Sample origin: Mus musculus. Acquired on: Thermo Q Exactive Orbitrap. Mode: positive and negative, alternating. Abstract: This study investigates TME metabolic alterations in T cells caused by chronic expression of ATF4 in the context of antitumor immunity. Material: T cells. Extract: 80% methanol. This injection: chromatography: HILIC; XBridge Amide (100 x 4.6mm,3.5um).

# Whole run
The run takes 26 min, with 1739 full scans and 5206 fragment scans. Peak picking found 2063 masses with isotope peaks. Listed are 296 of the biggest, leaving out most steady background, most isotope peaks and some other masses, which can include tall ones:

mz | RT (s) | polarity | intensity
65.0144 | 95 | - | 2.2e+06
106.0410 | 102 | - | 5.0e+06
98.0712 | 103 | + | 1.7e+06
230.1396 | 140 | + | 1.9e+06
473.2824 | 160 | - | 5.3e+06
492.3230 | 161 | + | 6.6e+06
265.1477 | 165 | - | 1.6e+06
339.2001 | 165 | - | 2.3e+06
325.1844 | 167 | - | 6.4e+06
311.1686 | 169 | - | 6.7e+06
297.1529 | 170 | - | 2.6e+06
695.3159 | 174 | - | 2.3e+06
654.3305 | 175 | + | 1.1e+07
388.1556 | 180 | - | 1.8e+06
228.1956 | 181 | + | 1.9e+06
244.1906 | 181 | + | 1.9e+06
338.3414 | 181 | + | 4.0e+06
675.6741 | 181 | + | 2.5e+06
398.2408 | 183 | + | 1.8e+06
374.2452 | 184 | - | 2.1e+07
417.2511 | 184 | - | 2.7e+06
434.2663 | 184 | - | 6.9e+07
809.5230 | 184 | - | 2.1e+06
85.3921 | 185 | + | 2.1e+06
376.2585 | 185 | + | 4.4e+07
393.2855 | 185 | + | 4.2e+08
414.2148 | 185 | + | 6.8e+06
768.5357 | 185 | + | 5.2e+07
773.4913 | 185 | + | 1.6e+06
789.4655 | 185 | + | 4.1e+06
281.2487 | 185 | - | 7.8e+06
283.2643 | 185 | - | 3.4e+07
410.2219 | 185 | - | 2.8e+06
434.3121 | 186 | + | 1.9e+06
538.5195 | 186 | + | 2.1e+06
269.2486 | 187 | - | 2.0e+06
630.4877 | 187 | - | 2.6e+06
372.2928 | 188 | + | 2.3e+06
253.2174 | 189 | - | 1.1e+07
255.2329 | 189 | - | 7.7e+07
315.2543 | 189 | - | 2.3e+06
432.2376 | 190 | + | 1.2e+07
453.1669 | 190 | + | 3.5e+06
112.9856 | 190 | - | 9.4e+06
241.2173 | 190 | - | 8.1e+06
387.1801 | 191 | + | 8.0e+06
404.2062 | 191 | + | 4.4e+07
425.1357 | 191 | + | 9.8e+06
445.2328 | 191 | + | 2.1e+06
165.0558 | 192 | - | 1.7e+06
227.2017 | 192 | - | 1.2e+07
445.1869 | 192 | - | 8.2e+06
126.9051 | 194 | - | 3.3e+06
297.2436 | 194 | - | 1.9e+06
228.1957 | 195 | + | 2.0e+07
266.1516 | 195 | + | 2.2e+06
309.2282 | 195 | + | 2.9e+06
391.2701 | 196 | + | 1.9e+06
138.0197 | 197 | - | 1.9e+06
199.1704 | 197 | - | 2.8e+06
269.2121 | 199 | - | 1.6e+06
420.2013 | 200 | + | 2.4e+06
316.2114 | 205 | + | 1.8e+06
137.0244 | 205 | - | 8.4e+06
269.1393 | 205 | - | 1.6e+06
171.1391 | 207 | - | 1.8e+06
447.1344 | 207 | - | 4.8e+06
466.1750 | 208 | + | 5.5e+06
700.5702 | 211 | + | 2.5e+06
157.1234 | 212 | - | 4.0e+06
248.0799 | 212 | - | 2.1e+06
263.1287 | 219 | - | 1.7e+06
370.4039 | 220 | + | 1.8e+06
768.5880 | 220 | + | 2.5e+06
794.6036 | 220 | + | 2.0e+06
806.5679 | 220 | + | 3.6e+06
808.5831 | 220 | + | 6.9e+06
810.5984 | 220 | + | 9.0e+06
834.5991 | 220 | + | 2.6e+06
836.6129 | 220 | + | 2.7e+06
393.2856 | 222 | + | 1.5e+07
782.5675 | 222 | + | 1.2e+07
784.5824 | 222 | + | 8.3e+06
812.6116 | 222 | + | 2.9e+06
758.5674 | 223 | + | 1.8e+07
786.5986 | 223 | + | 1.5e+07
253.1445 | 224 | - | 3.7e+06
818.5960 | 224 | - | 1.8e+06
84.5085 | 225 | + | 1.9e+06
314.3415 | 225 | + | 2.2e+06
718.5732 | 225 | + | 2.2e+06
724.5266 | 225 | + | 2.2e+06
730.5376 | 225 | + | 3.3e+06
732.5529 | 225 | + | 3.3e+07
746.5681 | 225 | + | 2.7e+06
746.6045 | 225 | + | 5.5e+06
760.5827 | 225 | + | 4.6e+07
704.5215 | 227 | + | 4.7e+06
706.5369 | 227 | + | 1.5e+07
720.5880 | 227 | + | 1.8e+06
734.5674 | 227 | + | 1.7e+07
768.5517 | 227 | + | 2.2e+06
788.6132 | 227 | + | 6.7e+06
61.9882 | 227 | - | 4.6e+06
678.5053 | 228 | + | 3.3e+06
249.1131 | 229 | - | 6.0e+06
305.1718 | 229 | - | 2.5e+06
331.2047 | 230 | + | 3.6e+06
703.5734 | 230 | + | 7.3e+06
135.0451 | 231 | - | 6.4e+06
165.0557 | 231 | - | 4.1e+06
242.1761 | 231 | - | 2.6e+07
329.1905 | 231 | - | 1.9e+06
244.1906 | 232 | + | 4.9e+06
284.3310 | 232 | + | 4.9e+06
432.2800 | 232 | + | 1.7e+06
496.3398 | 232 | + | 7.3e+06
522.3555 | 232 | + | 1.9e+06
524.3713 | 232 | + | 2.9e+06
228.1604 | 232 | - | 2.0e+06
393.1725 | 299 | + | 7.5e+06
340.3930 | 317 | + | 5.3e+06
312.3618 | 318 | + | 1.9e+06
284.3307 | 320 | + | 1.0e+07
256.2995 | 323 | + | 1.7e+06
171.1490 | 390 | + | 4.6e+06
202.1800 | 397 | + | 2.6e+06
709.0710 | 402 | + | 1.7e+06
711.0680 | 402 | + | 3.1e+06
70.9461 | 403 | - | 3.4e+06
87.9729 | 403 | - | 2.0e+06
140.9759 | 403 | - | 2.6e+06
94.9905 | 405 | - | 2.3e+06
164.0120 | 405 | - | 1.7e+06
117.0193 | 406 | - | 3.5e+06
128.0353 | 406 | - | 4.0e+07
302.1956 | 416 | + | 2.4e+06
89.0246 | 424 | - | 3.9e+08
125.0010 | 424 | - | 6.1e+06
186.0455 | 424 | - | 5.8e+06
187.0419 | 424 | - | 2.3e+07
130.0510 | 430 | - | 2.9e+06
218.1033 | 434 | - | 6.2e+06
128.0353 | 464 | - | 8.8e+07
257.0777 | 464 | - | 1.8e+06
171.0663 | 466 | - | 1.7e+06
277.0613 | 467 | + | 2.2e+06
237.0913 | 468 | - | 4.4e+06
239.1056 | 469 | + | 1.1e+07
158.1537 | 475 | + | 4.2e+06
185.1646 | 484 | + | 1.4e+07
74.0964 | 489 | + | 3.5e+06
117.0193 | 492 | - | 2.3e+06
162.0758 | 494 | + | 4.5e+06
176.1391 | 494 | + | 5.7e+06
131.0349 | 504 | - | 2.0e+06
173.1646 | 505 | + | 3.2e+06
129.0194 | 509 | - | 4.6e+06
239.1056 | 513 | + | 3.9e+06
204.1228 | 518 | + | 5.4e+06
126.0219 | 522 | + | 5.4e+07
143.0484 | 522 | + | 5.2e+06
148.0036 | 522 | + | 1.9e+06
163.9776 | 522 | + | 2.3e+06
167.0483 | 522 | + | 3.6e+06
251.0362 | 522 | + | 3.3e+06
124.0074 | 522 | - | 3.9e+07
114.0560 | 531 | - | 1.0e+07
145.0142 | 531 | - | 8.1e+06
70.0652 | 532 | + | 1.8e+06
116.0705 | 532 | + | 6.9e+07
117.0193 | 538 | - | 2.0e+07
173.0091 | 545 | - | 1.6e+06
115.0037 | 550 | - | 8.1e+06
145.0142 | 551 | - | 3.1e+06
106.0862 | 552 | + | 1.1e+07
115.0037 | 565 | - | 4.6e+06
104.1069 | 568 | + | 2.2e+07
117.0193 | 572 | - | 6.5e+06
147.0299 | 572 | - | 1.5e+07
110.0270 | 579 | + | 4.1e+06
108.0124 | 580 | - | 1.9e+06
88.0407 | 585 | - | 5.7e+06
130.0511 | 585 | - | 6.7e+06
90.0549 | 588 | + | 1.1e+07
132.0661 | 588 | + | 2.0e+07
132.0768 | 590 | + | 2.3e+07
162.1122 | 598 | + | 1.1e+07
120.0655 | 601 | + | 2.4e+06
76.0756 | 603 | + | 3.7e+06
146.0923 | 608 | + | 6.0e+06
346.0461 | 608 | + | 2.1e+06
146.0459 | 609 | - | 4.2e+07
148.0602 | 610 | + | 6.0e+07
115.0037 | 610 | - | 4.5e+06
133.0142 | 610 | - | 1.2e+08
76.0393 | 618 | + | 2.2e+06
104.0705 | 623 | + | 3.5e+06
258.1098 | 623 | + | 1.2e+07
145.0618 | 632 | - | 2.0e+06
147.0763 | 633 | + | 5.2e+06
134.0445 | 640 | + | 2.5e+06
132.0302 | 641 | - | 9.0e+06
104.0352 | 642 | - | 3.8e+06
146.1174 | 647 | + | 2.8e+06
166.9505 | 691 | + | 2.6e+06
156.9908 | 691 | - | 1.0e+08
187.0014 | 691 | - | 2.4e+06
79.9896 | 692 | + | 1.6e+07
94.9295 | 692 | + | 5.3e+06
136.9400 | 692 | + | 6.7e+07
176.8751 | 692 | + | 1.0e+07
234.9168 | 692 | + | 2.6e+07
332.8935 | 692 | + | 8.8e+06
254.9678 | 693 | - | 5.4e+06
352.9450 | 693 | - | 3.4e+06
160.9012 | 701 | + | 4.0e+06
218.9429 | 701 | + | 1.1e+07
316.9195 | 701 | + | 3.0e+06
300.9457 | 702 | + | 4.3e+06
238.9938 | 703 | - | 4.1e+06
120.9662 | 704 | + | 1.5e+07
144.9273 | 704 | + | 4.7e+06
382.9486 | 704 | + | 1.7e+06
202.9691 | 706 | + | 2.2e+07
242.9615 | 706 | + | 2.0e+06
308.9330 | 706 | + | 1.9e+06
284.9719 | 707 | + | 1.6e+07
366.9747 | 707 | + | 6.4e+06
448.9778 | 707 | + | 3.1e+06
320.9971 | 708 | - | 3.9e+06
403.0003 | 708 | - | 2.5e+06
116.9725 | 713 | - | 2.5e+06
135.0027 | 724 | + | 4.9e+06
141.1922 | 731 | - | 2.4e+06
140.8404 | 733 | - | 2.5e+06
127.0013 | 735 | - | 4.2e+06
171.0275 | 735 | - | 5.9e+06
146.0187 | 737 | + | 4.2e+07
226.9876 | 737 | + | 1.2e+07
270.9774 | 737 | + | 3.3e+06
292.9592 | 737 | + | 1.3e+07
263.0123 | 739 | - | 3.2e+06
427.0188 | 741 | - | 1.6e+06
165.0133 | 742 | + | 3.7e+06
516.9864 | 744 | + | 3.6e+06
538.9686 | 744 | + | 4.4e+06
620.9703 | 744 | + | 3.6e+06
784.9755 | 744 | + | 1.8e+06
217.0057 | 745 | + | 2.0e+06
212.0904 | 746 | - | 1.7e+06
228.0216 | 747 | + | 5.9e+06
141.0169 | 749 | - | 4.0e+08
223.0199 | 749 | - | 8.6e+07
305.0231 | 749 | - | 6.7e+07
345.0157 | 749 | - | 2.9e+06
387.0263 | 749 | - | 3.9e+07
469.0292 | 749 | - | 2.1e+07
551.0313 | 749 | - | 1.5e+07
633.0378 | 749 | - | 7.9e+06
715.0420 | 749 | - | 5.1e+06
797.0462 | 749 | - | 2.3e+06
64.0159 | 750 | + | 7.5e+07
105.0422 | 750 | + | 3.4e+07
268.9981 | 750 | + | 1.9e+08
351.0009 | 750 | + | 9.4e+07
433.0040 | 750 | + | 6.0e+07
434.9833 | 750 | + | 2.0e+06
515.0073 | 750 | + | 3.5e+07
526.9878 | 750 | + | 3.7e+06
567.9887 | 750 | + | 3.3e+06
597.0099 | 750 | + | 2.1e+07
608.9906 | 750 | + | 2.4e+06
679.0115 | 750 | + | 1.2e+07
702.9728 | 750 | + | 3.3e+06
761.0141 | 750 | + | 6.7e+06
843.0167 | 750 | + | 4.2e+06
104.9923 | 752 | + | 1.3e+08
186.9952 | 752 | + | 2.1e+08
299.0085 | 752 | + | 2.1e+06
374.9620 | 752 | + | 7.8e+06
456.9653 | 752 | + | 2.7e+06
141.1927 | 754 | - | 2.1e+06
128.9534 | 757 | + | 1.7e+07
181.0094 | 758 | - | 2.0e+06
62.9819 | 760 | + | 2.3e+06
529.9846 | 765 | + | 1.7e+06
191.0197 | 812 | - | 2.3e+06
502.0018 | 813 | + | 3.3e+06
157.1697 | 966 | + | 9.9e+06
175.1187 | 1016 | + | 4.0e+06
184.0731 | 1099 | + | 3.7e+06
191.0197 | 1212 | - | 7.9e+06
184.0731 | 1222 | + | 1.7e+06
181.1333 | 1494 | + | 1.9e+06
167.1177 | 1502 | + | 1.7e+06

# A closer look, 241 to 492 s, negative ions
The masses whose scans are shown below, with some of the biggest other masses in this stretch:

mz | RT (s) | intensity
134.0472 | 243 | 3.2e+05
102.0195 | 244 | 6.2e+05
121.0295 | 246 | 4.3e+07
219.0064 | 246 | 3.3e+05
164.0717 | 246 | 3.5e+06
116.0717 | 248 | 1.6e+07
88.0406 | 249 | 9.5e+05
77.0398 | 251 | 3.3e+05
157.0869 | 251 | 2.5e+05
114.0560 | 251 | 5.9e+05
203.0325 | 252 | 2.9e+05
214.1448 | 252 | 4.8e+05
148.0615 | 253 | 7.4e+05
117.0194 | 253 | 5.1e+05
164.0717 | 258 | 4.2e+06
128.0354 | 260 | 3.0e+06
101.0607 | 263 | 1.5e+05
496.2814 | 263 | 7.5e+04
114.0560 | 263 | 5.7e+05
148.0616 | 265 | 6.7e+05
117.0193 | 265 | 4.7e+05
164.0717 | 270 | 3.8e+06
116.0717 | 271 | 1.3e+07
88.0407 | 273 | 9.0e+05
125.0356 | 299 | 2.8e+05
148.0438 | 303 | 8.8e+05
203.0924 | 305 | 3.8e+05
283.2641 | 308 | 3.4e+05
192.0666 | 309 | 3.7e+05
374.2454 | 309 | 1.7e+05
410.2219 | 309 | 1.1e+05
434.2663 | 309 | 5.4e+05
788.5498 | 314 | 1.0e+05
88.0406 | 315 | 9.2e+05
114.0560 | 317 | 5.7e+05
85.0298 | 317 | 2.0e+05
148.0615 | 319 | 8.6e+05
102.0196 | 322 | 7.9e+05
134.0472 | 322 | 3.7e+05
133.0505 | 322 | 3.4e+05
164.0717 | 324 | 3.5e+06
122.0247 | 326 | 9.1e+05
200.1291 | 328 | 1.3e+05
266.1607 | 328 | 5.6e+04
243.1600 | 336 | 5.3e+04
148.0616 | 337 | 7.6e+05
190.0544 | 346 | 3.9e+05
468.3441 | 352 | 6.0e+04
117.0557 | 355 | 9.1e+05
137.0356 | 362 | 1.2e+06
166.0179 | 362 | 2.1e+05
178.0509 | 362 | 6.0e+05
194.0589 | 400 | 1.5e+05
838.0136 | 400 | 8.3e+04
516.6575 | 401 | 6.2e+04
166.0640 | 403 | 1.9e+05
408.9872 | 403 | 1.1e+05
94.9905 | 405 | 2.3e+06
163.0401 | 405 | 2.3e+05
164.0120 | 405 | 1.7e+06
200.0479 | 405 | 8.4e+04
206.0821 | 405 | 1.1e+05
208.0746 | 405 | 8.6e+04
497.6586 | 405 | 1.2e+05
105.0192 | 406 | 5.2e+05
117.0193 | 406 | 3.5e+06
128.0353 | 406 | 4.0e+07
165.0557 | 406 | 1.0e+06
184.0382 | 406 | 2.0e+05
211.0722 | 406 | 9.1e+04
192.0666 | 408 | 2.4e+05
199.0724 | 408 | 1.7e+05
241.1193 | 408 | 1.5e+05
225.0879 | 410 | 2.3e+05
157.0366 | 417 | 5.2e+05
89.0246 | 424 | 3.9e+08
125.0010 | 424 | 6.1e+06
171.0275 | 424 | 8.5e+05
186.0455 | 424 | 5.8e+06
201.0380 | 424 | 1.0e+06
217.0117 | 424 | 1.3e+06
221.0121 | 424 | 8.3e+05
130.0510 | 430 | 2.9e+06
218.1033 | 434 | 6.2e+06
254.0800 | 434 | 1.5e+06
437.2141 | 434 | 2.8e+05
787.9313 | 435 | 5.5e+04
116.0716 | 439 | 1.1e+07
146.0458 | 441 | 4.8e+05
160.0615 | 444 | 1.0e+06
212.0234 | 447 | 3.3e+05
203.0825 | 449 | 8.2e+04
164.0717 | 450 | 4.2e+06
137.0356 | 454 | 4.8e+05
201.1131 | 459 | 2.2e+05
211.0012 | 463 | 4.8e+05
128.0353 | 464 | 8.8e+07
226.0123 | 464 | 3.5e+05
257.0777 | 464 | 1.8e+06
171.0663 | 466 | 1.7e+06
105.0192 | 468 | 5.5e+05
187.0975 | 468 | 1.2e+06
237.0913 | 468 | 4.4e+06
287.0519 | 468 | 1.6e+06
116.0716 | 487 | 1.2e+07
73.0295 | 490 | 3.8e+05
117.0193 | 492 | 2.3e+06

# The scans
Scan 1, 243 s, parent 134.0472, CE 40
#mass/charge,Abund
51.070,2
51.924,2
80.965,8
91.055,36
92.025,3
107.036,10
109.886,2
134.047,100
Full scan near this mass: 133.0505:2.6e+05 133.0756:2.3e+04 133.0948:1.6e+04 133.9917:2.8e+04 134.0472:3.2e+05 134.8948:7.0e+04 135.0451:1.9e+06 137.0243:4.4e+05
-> The ion is C5H4N5-.

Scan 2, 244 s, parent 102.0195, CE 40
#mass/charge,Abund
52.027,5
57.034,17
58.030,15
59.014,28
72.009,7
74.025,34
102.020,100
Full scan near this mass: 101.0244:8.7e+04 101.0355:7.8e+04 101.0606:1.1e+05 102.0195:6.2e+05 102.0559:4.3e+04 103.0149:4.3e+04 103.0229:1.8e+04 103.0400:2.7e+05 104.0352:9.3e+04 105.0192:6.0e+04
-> [M-H]- of C3H5NO3; best candidate, uncertain: N-formylglycine, O=CNCC(=O)O. Likely class: Carboxylic acids and derivatives.
Annotated peaks: 102.020 C3H4NO3- (precursor); 74.025 C2H4NO2- (CO lost); 72.009 C2H2NO2- (CH2O lost); 59.014 C2H3O2- (HNCO lost); 58.030 C2H4NO- (CO2 lost)
Structure candidates for C3H5NO3 [M-H]-, most likely first: 0.68 N-formylglycine, O=CNCC(=O)O; 0.32 other

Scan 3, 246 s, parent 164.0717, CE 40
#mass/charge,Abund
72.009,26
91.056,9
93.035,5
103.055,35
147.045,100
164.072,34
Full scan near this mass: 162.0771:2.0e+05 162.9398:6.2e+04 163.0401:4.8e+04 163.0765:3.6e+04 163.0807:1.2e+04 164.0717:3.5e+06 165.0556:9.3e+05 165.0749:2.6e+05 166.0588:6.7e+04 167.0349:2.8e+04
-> Phenylalanine, NC(Cc1ccccc1)C(=O)O or a close isomer (C9H11NO2, [M-H]-). Likely class: Carboxylic acids and derivatives.
Annotated peaks: 164.072 C9H10NO2- (precursor); 147.045 C9H7O2- (NH3 lost); 103.055 C8H7- (CH3NO2 lost); 93.035 C6H5O- (C3H5NO lost); 91.056 C7H7- (C2H3NO2 lost); 72.009 C2H2NO2- (C7H8 lost)
Structure candidates for C9H11NO2 [M-H]-, most likely first: 0.48 Phenylalanine, NC(Cc1ccccc1)C(=O)O; 0.52 other

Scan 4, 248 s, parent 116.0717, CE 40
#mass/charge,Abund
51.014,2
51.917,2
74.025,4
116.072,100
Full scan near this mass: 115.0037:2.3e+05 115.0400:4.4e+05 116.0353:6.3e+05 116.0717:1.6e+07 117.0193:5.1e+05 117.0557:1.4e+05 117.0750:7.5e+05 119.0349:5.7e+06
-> The ion is C5H10NO2-.
Annotated peaks: 116.072 C5H10NO2- (precursor); 74.025 C2H4NO2- (C3H6 lost)

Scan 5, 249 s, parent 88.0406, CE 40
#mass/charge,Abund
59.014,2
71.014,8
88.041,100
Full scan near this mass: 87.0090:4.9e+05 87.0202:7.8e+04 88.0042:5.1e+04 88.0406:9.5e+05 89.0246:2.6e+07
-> Tentatively Alanine, CC(N)C(=O)O or a related isomer (C3H7NO2, [M-H]-). Likely class: Carboxylic acids and derivatives.
Annotated peaks: 88.041 C3H6NO2- (precursor); 71.014 C3H3O2- (NH3 lost); 59.014 C2H3O2- (CH3N lost)
Structure candidates for C3H7NO2 [M-H]-, most likely first: 0.41 Alanine, CC(N)C(=O)O; 0.06 beta-Alanine, NCCC(=O)O; 0.53 other

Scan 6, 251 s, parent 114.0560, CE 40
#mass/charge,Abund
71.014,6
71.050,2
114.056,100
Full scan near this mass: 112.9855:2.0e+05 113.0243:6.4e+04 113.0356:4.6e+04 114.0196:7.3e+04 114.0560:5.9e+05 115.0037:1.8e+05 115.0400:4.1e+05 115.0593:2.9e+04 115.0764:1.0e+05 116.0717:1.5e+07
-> Ion C5H8NO2-, likely [M-H]- of C5H9NO2; structure open.
Annotated peaks: 114.056 C5H8NO2- (precursor); 71.050 C4H7O- (HNCO lost); 71.014 C3H3O2- (C2H5N lost)

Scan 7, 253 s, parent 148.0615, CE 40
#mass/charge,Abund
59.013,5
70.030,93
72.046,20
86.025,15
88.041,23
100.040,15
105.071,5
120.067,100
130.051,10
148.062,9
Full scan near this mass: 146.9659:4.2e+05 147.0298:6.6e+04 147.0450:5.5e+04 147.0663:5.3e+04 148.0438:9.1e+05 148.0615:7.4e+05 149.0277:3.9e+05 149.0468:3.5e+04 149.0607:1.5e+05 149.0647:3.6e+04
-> The ion is C5H10NO4-.
Annotated peaks: 148.062 C5H10NO4- (precursor); 130.051 C5H8NO3- (H2O lost); 120.067 C4H10NO3- (CO lost); 100.040 C4H6NO2- (CH4O2 lost); 88.041 C3H6NO2- (C2H4O2 lost); 86.025 C3H4NO2- (C2H6O2 lost); 72.046 C3H6NO- (C2H4O3 lost); 70.030 C3H4NO- (C2H6O3 lost); 59.013 C2H3O2- (C3H7NO2 lost)

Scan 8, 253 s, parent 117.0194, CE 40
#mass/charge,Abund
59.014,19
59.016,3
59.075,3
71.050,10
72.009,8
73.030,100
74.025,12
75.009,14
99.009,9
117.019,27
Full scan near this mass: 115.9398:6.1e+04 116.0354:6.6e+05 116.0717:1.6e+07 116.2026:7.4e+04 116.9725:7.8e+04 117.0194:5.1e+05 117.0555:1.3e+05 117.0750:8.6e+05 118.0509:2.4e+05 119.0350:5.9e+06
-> The ion is C4H5O4-.
Annotated peaks: 117.019 C4H5O4- (precursor); 99.009 C4H3O3- (H2O lost); 75.009 C2H3O3- (C2H2O lost); 73.030 C3H5O2- (CO2 lost); 59.014 C2H3O2- (C2H2O2 lost)

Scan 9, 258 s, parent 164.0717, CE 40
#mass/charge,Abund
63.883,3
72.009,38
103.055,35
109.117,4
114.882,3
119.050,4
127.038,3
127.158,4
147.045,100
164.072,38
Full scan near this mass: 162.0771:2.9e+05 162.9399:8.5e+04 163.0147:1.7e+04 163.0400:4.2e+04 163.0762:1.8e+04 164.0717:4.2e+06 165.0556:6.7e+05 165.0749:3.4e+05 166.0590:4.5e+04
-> Phenylalanine, NC(Cc1ccccc1)C(=O)O or a close isomer (C9H11NO2, [M-H]-). Likely class: Carboxylic acids and derivatives.
Annotated peaks: 164.072 C9H10NO2- (precursor); 147.045 C9H7O2- (NH3 lost); 119.050 C8H7O- (CH3NO lost); 103.055 C8H7- (CH3NO2 lost); 72.009 C2H2NO2- (C7H8 lost)
Structure candidates for C9H11NO2 [M-H]-, most likely first: 0.47 Phenylalanine, NC(Cc1ccccc1)C(=O)O; 0.53 other

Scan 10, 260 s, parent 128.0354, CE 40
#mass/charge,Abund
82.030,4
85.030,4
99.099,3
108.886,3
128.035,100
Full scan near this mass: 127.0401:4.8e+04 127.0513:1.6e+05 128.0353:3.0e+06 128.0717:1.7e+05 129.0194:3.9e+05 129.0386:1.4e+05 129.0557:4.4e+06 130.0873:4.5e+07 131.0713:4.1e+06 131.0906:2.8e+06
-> The ion is C5H6NO3-.
Annotated peaks: 128.035 C5H6NO3- (precursor); 85.030 C4H5O2- (HNCO lost); 82.030 C4H4NO- (CH2O2 lost)

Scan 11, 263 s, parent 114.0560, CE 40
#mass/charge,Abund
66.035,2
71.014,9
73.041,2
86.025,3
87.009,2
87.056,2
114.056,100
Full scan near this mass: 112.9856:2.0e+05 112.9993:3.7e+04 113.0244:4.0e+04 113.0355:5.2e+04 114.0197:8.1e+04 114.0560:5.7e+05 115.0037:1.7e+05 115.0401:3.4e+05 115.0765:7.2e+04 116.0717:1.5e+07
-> Ion C5H8NO2-, likely [M-H]- of C5H9NO2; structure open.
Annotated peaks: 114.056 C5H8NO2- (precursor); 86.025 C3H4NO2- (C2H4 lost); 71.014 C3H3O2- (C2H5N lost); 66.035 C4H4N- (CH4O2 lost)
Structure candidates for C5H9NO2 [M-H]-, most likely first: 0.43 Proline, O=C(O)C1CCCN1; 0.11 4-methylazetidine-2-carboxylic acid, CC1CC(C(=O)O)N1; 0.08 3-aminocyclobutane-1-carboxylic acid, NC1CC(C(=O)O)C1; 0.05 1-methylazetidine-2-carboxylic acid, CN1CCC1C(=O)O; 0.03 2-(ethenylamino)propanoic acid, C=CNC(C)C(=O)O; 0.30 other

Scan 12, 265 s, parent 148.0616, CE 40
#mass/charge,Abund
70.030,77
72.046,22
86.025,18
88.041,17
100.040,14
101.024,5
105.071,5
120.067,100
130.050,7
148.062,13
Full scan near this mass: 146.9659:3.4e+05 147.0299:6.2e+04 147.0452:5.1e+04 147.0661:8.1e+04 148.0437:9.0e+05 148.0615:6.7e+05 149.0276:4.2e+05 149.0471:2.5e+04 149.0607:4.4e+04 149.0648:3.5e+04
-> The ion is C5H10NO4-.
Annotated peaks: 148.062 C5H10NO4- (precursor); 130.050 C5H8NO3- (H2O lost); 120.067 C4H10NO3- (CO lost); 101.024 C4H5O3- (CH5NO lost); 100.040 C4H6NO2- (CH4O2 lost); 88.041 C3H6NO2- (C2H4O2 lost); 86.025 C3H4NO2- (C2H6O2 lost); 72.046 C3H6NO- (C2H4O3 lost); 70.030 C3H4NO- (C2H6O3 lost)

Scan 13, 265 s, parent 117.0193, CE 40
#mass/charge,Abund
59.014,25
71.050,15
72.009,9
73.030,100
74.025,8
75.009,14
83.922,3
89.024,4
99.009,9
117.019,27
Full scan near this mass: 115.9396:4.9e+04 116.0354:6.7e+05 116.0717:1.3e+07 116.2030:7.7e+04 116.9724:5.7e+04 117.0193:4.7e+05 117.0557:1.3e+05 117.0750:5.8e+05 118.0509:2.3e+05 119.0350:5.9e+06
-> The ion is C4H5O4-.
Annotated peaks: 117.019 C4H5O4- (precursor); 99.009 C4H3O3- (H2O lost); 75.009 C2H3O3- (C2H2O lost); 73.030 C3H5O2- (CO2 lost); 59.014 C2H3O2- (C2H2O2 lost)

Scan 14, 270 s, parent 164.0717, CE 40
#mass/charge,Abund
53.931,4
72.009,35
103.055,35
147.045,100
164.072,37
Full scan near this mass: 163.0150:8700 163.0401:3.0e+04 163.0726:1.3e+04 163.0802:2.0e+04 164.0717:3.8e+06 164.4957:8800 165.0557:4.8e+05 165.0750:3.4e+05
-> Phenylalanine, NC(Cc1ccccc1)C(=O)O or a close isomer (C9H11NO2, [M-H]-). Likely class: Carboxylic acids and derivatives.
Annotated peaks: 164.072 C9H10NO2- (precursor); 147.045 C9H7O2- (NH3 lost); 103.055 C8H7- (CH3NO2 lost); 72.009 C2H2NO2- (C7H8 lost)
Structure candidates for C9H11NO2 [M-H]-, most likely first: 0.48 Phenylalanine, NC(Cc1ccccc1)C(=O)O; 0.52 other

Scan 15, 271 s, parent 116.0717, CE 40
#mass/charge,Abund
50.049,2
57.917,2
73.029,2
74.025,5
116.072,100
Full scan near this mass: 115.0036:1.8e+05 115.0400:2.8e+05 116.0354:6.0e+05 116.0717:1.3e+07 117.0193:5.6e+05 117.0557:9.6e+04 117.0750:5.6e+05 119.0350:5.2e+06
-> The ion is C5H10NO2-.
Annotated peaks: 116.072 C5H10NO2- (precursor); 74.025 C2H4NO2- (C3H6 lost); 73.029 C3H5O2- (C2H5N lost)

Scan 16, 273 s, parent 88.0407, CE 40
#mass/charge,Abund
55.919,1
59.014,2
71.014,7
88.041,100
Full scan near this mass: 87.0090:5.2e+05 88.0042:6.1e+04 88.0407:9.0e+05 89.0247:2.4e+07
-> The ion is C3H6NO2-.
Annotated peaks: 88.041 C3H6NO2- (precursor); 71.014 C3H3O2- (NH3 lost); 59.014 C2H3O2- (CH3N lost)

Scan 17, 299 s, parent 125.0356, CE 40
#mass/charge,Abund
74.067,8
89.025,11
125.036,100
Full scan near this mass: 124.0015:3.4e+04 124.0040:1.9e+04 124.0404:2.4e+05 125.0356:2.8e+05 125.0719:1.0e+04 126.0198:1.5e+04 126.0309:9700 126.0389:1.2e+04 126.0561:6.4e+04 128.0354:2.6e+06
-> Tentative composition C5H5N2O2-. This scan alone may not settle the call.

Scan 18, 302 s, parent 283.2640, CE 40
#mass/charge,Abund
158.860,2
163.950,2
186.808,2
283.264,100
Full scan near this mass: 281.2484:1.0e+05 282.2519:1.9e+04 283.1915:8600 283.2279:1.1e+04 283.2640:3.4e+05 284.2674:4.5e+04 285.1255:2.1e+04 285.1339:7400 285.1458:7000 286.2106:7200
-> Tentative composition C18H35O2-.

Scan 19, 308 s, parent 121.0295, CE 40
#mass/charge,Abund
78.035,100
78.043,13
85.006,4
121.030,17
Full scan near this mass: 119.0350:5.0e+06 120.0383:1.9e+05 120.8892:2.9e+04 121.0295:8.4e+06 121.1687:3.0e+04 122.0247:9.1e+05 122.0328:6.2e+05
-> Tentative composition C7H5O2-. Much of the strong signal is not assigned to this ion.

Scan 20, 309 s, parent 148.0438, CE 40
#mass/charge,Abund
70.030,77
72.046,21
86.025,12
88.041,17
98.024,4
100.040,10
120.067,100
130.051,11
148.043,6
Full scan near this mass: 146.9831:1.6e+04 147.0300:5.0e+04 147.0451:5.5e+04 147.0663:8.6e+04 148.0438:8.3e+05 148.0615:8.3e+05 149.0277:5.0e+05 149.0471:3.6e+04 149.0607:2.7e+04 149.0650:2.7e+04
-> The ion is C5H10NO2S-. Likely class: Carboxylic acids and derivatives. The spectrum may be mixed.
Annotated peaks: 148.043 C5H10NO2S- (precursor); 100.040 C4H6NO2- (CH4S lost); 88.041 C3H6NO2- (C2H4S lost); 86.025 C3H4NO2- (C2H6S lost); 72.046 C3H6NO- (C2H4OS lost); 70.030 C3H4NO- (C2H6OS lost)

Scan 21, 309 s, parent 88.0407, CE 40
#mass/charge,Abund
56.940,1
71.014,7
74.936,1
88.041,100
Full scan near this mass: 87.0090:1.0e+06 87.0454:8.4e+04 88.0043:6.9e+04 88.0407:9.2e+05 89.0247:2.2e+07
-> Ion C3H6NO2-, likely [M-H]- of C3H7NO2; structure open.
Annotated peaks: 88.041 C3H6NO2- (precursor); 71.014 C3H3O2- (NH3 lost)
Structure candidates for C3H7NO2 [M-H]-, most likely first: 0.36 Alanine, CC(N)C(=O)O; 0.03 Lactamide, CC(O)C(N)=O; 0.61 other

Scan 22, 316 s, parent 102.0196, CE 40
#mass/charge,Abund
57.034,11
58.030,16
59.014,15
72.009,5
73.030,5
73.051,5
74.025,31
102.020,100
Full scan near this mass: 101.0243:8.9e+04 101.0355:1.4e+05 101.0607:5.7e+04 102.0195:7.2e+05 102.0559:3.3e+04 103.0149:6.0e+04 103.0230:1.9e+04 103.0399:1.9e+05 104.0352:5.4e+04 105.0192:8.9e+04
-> [M-H]- of C3H5NO3; best candidate, uncertain: N-formylglycine, O=CNCC(=O)O. Likely class: Carboxylic acids and derivatives.
Annotated peaks: 102.020 C3H4NO3- (precursor); 74.025 C2H4NO2- (CO lost); 72.009 C2H2NO2- (CH2O lost); 59.014 C2H3O2- (HNCO lost); 58.030 C2H4NO- (CO2 lost)
Structure candidates for C3H5NO3 [M-H]-, most likely first: 0.69 N-formylglycine, O=CNCC(=O)O; 0.31 other

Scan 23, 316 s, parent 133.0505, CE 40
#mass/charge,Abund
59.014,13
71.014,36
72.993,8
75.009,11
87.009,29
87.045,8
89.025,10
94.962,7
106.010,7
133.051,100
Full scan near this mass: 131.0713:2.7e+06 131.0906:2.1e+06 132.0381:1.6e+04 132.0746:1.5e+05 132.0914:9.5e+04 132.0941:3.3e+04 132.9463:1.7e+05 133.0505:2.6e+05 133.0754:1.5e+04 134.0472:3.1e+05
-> The ion is C5H9O4-.
Annotated peaks: 133.051 C5H9O4- (precursor); 89.025 C3H5O3- (C2H4O lost); 87.045 C4H7O2- (CH2O2 lost); 87.009 C3H3O3- (C2H6O lost); 75.009 C2H3O3- (C3H6O lost); 72.993 C2HO3- (C3H8O lost); 71.014 C3H3O2- (C2H6O2 lost); 59.014 C2H3O2- (C3H6O2 lost)

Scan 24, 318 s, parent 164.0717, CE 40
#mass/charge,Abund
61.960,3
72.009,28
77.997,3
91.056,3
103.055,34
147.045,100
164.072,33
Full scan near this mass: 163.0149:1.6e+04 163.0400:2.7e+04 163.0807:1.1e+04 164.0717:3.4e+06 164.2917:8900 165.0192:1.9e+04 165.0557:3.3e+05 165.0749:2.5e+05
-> Phenylalanine, NC(Cc1ccccc1)C(=O)O or a close isomer (C9H11NO2, [M-H]-). Likely class: Carboxylic acids and derivatives.
Annotated peaks: 164.072 C9H10NO2- (precursor); 147.045 C9H7O2- (NH3 lost); 103.055 C8H7- (CH3NO2 lost); 72.009 C2H2NO2- (C7H8 lost)
Structure candidates for C9H11NO2 [M-H]-, most likely first: 0.48 Phenylalanine, NC(Cc1ccccc1)C(=O)O; 0.52 other

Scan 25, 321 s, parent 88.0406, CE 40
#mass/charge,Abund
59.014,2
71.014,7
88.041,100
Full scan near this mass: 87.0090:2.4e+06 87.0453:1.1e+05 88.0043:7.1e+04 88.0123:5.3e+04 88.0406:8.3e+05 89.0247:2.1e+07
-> Tentatively Alanine, CC(N)C(=O)O or a related isomer (C3H7NO2, [M-H]-). Likely class: Carboxylic acids and derivatives.
Annotated peaks: 88.041 C3H6NO2- (precursor); 71.014 C3H3O2- (NH3 lost); 59.014 C2H3O2- (CH3N lost)
Structure candidates for C3H7NO2 [M-H]-, most likely first: 0.41 Alanine, CC(N)C(=O)O; 0.06 beta-Alanine, NCCC(=O)O; 0.53 other

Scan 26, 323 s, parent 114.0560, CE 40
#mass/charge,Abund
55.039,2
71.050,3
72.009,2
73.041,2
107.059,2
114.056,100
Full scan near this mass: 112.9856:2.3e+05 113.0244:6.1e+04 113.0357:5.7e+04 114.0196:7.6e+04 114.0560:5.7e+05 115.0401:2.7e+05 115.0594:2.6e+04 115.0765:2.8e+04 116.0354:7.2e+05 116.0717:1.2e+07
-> The ion is C5H8NO2-.

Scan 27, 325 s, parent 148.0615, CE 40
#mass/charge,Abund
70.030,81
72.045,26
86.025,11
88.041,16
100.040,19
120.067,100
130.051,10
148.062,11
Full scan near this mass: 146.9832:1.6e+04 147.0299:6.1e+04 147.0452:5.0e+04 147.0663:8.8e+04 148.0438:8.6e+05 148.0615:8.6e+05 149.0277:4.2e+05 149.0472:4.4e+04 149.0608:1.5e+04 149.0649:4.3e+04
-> The ion is C5H10NO4-.
Annotated peaks: 148.062 C5H10NO4- (precursor); 130.051 C5H8NO3- (H2O lost); 120.067 C4H10NO3- (CO lost); 100.040 C4H6NO2- (CH4O2 lost); 88.041 C3H6NO2- (C2H4O2 lost); 86.025 C3H4NO2- (C2H6O2 lost); 72.045 C3H6NO- (C2H4O3 lost); 70.030 C3H4NO- (C2H6O3 lost)

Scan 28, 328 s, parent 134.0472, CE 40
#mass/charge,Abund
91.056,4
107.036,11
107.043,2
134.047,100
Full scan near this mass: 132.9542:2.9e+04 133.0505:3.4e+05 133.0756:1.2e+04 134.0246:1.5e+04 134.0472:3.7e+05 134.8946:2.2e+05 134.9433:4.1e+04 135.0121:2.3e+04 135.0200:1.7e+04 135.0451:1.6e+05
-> The ion is C5H4N5-.
Annotated peaks: 134.047 C5H4N5- (precursor); 107.036 C4H3N4- (HCN lost)

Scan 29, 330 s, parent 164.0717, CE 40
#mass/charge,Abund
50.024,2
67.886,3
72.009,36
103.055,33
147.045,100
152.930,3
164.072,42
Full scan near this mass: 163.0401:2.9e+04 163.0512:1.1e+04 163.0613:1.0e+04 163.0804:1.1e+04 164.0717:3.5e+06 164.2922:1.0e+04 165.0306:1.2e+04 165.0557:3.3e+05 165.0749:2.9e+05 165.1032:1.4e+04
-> Phenylalanine, NC(Cc1ccccc1)C(=O)O or a close isomer (C9H11NO2, [M-H]-). Likely class: Carboxylic acids and derivatives.
Annotated peaks: 164.072 C9H10NO2- (precursor); 147.045 C9H7O2- (NH3 lost); 103.055 C8H7- (CH3NO2 lost); 72.009 C2H2NO2- (C7H8 lost)
Structure candidates for C9H11NO2 [M-H]-, most likely first: 0.48 Phenylalanine, NC(Cc1ccccc1)C(=O)O; 0.52 other

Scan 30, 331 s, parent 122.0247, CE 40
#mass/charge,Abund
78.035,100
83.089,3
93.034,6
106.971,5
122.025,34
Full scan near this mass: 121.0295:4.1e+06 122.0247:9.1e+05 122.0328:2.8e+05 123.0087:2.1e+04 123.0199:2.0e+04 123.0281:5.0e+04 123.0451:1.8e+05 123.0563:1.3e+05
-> Ion C6H4NO2-, likely [M-H]- of C6H5NO2; structure open.
Annotated peaks: 122.025 C6H4NO2- (precursor); 78.035 C5H4N- (CO2 lost)
Structure candidates for C6H5NO2 [M-H]-, most likely first: 0.41 nicotinic acid, O=C(O)c1cccnc1; 0.07 Isonicotinic acid, O=C(O)c1ccncc1; 0.52 other

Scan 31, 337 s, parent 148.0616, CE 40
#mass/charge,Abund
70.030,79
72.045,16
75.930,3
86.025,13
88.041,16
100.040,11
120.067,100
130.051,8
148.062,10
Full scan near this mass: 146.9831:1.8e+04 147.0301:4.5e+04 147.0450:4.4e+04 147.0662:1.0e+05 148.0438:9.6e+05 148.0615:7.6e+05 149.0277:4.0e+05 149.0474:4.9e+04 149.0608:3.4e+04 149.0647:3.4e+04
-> The ion is C5H10NO4-.
Annotated peaks: 148.062 C5H10NO4- (precursor); 130.051 C5H8NO3- (H2O lost); 120.067 C4H10NO3- (CO lost); 100.040 C4H6NO2- (CH4O2 lost); 88.041 C3H6NO2- (C2H4O2 lost); 86.025 C3H4NO2- (C2H6O2 lost); 72.045 C3H6NO- (C2H4O3 lost); 70.030 C3H4NO- (C2H6O3 lost)

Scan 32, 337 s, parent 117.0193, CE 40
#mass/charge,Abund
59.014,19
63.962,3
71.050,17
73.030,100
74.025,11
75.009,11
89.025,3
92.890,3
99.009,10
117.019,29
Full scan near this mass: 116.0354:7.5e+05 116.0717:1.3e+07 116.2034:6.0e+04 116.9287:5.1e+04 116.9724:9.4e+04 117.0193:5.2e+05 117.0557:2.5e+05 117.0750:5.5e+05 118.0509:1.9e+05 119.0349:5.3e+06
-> The ion is C4H5O4-.
Annotated peaks: 117.019 C4H5O4- (precursor); 99.009 C4H3O3- (H2O lost); 75.009 C2H3O3- (C2H2O lost); 73.030 C3H5O2- (CO2 lost); 59.014 C2H3O2- (C2H2O2 lost)

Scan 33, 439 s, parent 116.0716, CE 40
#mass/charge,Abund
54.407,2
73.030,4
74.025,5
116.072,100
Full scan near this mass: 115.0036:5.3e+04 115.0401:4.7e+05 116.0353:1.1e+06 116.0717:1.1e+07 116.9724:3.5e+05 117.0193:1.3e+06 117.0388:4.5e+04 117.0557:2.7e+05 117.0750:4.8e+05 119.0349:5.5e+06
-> The ion is C5H10NO2-. Likely class: Carboxylic acids and derivatives.
Annotated peaks: 116.072 C5H10NO2- (precursor); 74.025 C2H4NO2- (C3H6 lost); 73.030 C3H5O2- (C2H5N lost)

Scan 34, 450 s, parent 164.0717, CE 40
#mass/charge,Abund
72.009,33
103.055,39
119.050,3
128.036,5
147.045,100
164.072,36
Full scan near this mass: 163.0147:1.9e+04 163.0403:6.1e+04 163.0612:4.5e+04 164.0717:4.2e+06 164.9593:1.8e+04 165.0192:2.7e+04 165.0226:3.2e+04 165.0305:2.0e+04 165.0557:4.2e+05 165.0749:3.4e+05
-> Likely Phenylalanine, NC(Cc1ccccc1)C(=O)O (C9H11NO2, [M-H]-). Likely class: Carboxylic acids and derivatives.
Annotated peaks: 164.072 C9H10NO2- (precursor); 147.045 C9H7O2- (NH3 lost); 103.055 C8H7- (CH3NO2 lost); 72.009 C2H2NO2- (C7H8 lost)
Structure candidates for C9H11NO2 [M-H]-, most likely first: 0.73 Phenylalanine, NC(Cc1ccccc1)C(=O)O; 0.27 other

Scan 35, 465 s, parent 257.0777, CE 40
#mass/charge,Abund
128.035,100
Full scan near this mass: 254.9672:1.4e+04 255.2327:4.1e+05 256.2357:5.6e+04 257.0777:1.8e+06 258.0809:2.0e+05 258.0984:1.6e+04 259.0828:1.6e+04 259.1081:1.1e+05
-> The ion is C10H13N2O6-. This scan alone may not settle the call.
Annotated peaks: 128.035 C5H6NO3- (C5H7NO3 lost)

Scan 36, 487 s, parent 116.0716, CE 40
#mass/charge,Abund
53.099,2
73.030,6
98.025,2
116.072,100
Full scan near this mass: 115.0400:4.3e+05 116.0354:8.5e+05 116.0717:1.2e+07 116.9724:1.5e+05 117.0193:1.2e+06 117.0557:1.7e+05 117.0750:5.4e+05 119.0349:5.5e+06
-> The ion is C5H10NO2-. This scan alone may not settle the call.
Annotated peaks: 116.072 C5H10NO2- (precursor); 73.030 C3H5O2- (C2H5N lost)

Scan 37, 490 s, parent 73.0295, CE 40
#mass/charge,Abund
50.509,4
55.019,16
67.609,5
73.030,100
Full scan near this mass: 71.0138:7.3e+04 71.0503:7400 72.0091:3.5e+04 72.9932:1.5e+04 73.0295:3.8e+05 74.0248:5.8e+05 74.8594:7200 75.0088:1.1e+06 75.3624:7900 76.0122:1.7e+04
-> [M-H]- of C3H6O2; best candidate, uncertain: propionate, CCC(=O)O. This scan alone may not settle the call.
Annotated peaks: 73.030 C3H5O2- (precursor); 55.019 C3H3O- (H2O lost)
Structure candidates for C3H6O2 [M-H]-, most likely first: 0.53 propionate, CCC(=O)O; 0.12 Hydroxyacetone, CC(=O)CO; 0.35 other

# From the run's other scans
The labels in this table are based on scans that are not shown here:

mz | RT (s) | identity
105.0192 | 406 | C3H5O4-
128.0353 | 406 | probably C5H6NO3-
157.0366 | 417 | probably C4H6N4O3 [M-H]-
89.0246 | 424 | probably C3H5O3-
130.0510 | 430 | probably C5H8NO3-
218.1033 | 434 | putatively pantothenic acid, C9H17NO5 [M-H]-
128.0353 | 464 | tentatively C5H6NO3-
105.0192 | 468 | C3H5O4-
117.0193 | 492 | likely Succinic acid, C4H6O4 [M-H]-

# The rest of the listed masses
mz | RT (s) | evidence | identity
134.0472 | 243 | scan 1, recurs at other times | probably C5H4N5- (perhaps background, or a peak's tail)
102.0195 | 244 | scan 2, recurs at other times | tentatively N-formylglycine, C3H5NO3 [M-H]- (perhaps background, or a peak's tail)
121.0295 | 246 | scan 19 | tentatively C7H5O2- (the spectrum may be mixed)
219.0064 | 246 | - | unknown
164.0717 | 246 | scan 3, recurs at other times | Phenylalanine or an isomer, C9H11NO2 [M-H]- (perhaps background, or a peak's tail)
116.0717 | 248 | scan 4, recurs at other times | C5H10NO2- (perhaps background, or a peak's tail)
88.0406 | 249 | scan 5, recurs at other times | tentatively Alanine or an isomer, C3H7NO2 [M-H]- (perhaps background, or a peak's tail)
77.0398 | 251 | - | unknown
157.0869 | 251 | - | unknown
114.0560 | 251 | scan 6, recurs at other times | probably C5H9NO2 [M-H]- (perhaps background, or a peak's tail)
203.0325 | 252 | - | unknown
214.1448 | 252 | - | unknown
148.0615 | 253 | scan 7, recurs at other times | C5H10NO4- (perhaps background, or a peak's tail)
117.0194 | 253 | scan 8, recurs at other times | C4H5O4- (perhaps background, or a peak's tail)
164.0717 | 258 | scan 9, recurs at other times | Phenylalanine or an isomer, C9H11NO2 [M-H]- (perhaps background, or a peak's tail)
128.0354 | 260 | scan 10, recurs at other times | C5H6NO3- (perhaps background, or a peak's tail)
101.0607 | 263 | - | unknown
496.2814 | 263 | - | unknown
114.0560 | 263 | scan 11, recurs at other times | probably C5H9NO2 [M-H]- (perhaps background, or a peak's tail)
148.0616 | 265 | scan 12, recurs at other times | C5H10NO4- (perhaps background, or a peak's tail)
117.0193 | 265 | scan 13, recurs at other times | C4H5O4- (perhaps background, or a peak's tail)
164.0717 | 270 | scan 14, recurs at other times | Phenylalanine or an isomer, C9H11NO2 [M-H]- (perhaps background, or a peak's tail)
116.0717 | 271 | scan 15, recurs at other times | C5H10NO2- (perhaps background, or a peak's tail)
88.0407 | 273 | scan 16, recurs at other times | C3H6NO2- (perhaps background, or a peak's tail)
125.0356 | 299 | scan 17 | tentatively C5H5N2O2-
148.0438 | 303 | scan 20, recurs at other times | C5H10NO2S- (the spectrum may be mixed) (perhaps background, or a peak's tail)
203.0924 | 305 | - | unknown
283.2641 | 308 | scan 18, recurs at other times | tentatively C18H35O2- (perhaps background, or a peak's tail)
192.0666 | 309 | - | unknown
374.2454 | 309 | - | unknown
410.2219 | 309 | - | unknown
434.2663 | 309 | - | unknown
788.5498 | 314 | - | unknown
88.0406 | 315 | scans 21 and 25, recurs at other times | tentatively Alanine or an isomer, C3H7NO2 [M-H]- (perhaps background, or a peak's tail)
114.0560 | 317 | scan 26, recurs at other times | probably C5H8NO2- (perhaps background, or a peak's tail)
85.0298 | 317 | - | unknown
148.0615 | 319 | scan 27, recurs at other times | C5H10NO4- (perhaps background, or a peak's tail)
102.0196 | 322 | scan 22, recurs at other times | tentatively N-formylglycine, C3H5NO3 [M-H]- (perhaps background, or a peak's tail)
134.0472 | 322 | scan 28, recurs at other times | C5H4N5- (perhaps background, or a peak's tail)
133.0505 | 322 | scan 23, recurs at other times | C5H9O4- (perhaps background, or a peak's tail)
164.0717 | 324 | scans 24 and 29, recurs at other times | Phenylalanine or an isomer, C9H11NO2 [M-H]- (perhaps background, or a peak's tail)
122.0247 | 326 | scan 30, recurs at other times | probably C6H5NO2 [M-H]- (perhaps background, or a peak's tail)
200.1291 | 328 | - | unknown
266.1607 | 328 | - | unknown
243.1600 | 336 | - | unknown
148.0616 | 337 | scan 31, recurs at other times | C5H10NO4- (perhaps background, or a peak's tail)
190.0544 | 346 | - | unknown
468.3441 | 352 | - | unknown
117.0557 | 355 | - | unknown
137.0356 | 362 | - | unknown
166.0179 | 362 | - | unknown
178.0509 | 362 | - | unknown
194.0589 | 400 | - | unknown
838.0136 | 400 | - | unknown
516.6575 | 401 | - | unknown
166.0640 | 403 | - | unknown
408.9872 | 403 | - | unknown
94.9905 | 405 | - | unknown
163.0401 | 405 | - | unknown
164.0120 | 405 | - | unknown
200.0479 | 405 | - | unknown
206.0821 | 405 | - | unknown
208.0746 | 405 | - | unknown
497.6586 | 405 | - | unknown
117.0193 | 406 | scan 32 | C4H5O4-
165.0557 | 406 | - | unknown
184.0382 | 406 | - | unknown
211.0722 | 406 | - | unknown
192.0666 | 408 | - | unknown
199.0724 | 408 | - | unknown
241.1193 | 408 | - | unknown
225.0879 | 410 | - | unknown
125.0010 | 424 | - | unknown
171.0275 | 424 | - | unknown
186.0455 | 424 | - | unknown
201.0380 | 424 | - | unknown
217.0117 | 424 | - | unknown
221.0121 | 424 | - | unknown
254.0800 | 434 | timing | probably [M+Cl]- of the molecule that gives 218.1033 (putatively pantothenic acid)
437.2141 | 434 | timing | probably [2M-H]- of the molecule that gives 218.1033 (putatively pantothenic acid)
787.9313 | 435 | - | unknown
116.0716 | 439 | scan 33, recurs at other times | C5H10NO2- (perhaps background, or a peak's tail)
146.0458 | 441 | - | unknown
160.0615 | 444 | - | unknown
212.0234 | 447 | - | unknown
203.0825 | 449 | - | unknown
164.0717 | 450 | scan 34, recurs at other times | likely Phenylalanine, C9H11NO2 [M-H]- (perhaps background, or a peak's tail)
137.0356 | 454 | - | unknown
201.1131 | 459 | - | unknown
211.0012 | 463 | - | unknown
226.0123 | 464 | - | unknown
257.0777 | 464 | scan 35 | probably C10H13N2O6-
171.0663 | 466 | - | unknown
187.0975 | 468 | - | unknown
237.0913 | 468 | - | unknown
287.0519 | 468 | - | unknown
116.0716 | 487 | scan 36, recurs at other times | probably C5H10NO2- (perhaps background, or a peak's tail)
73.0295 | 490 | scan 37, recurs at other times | tentatively propionate, C3H6O2 [M-H]- (perhaps background, or a peak's tail)

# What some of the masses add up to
- At 434 s, 3 masses probably come from one molecule, putatively pantothenic acid (C9H17NO5): 218.1033 [M-H]-, 254.0800 [M+Cl]- and 437.2141 [2M-H]-.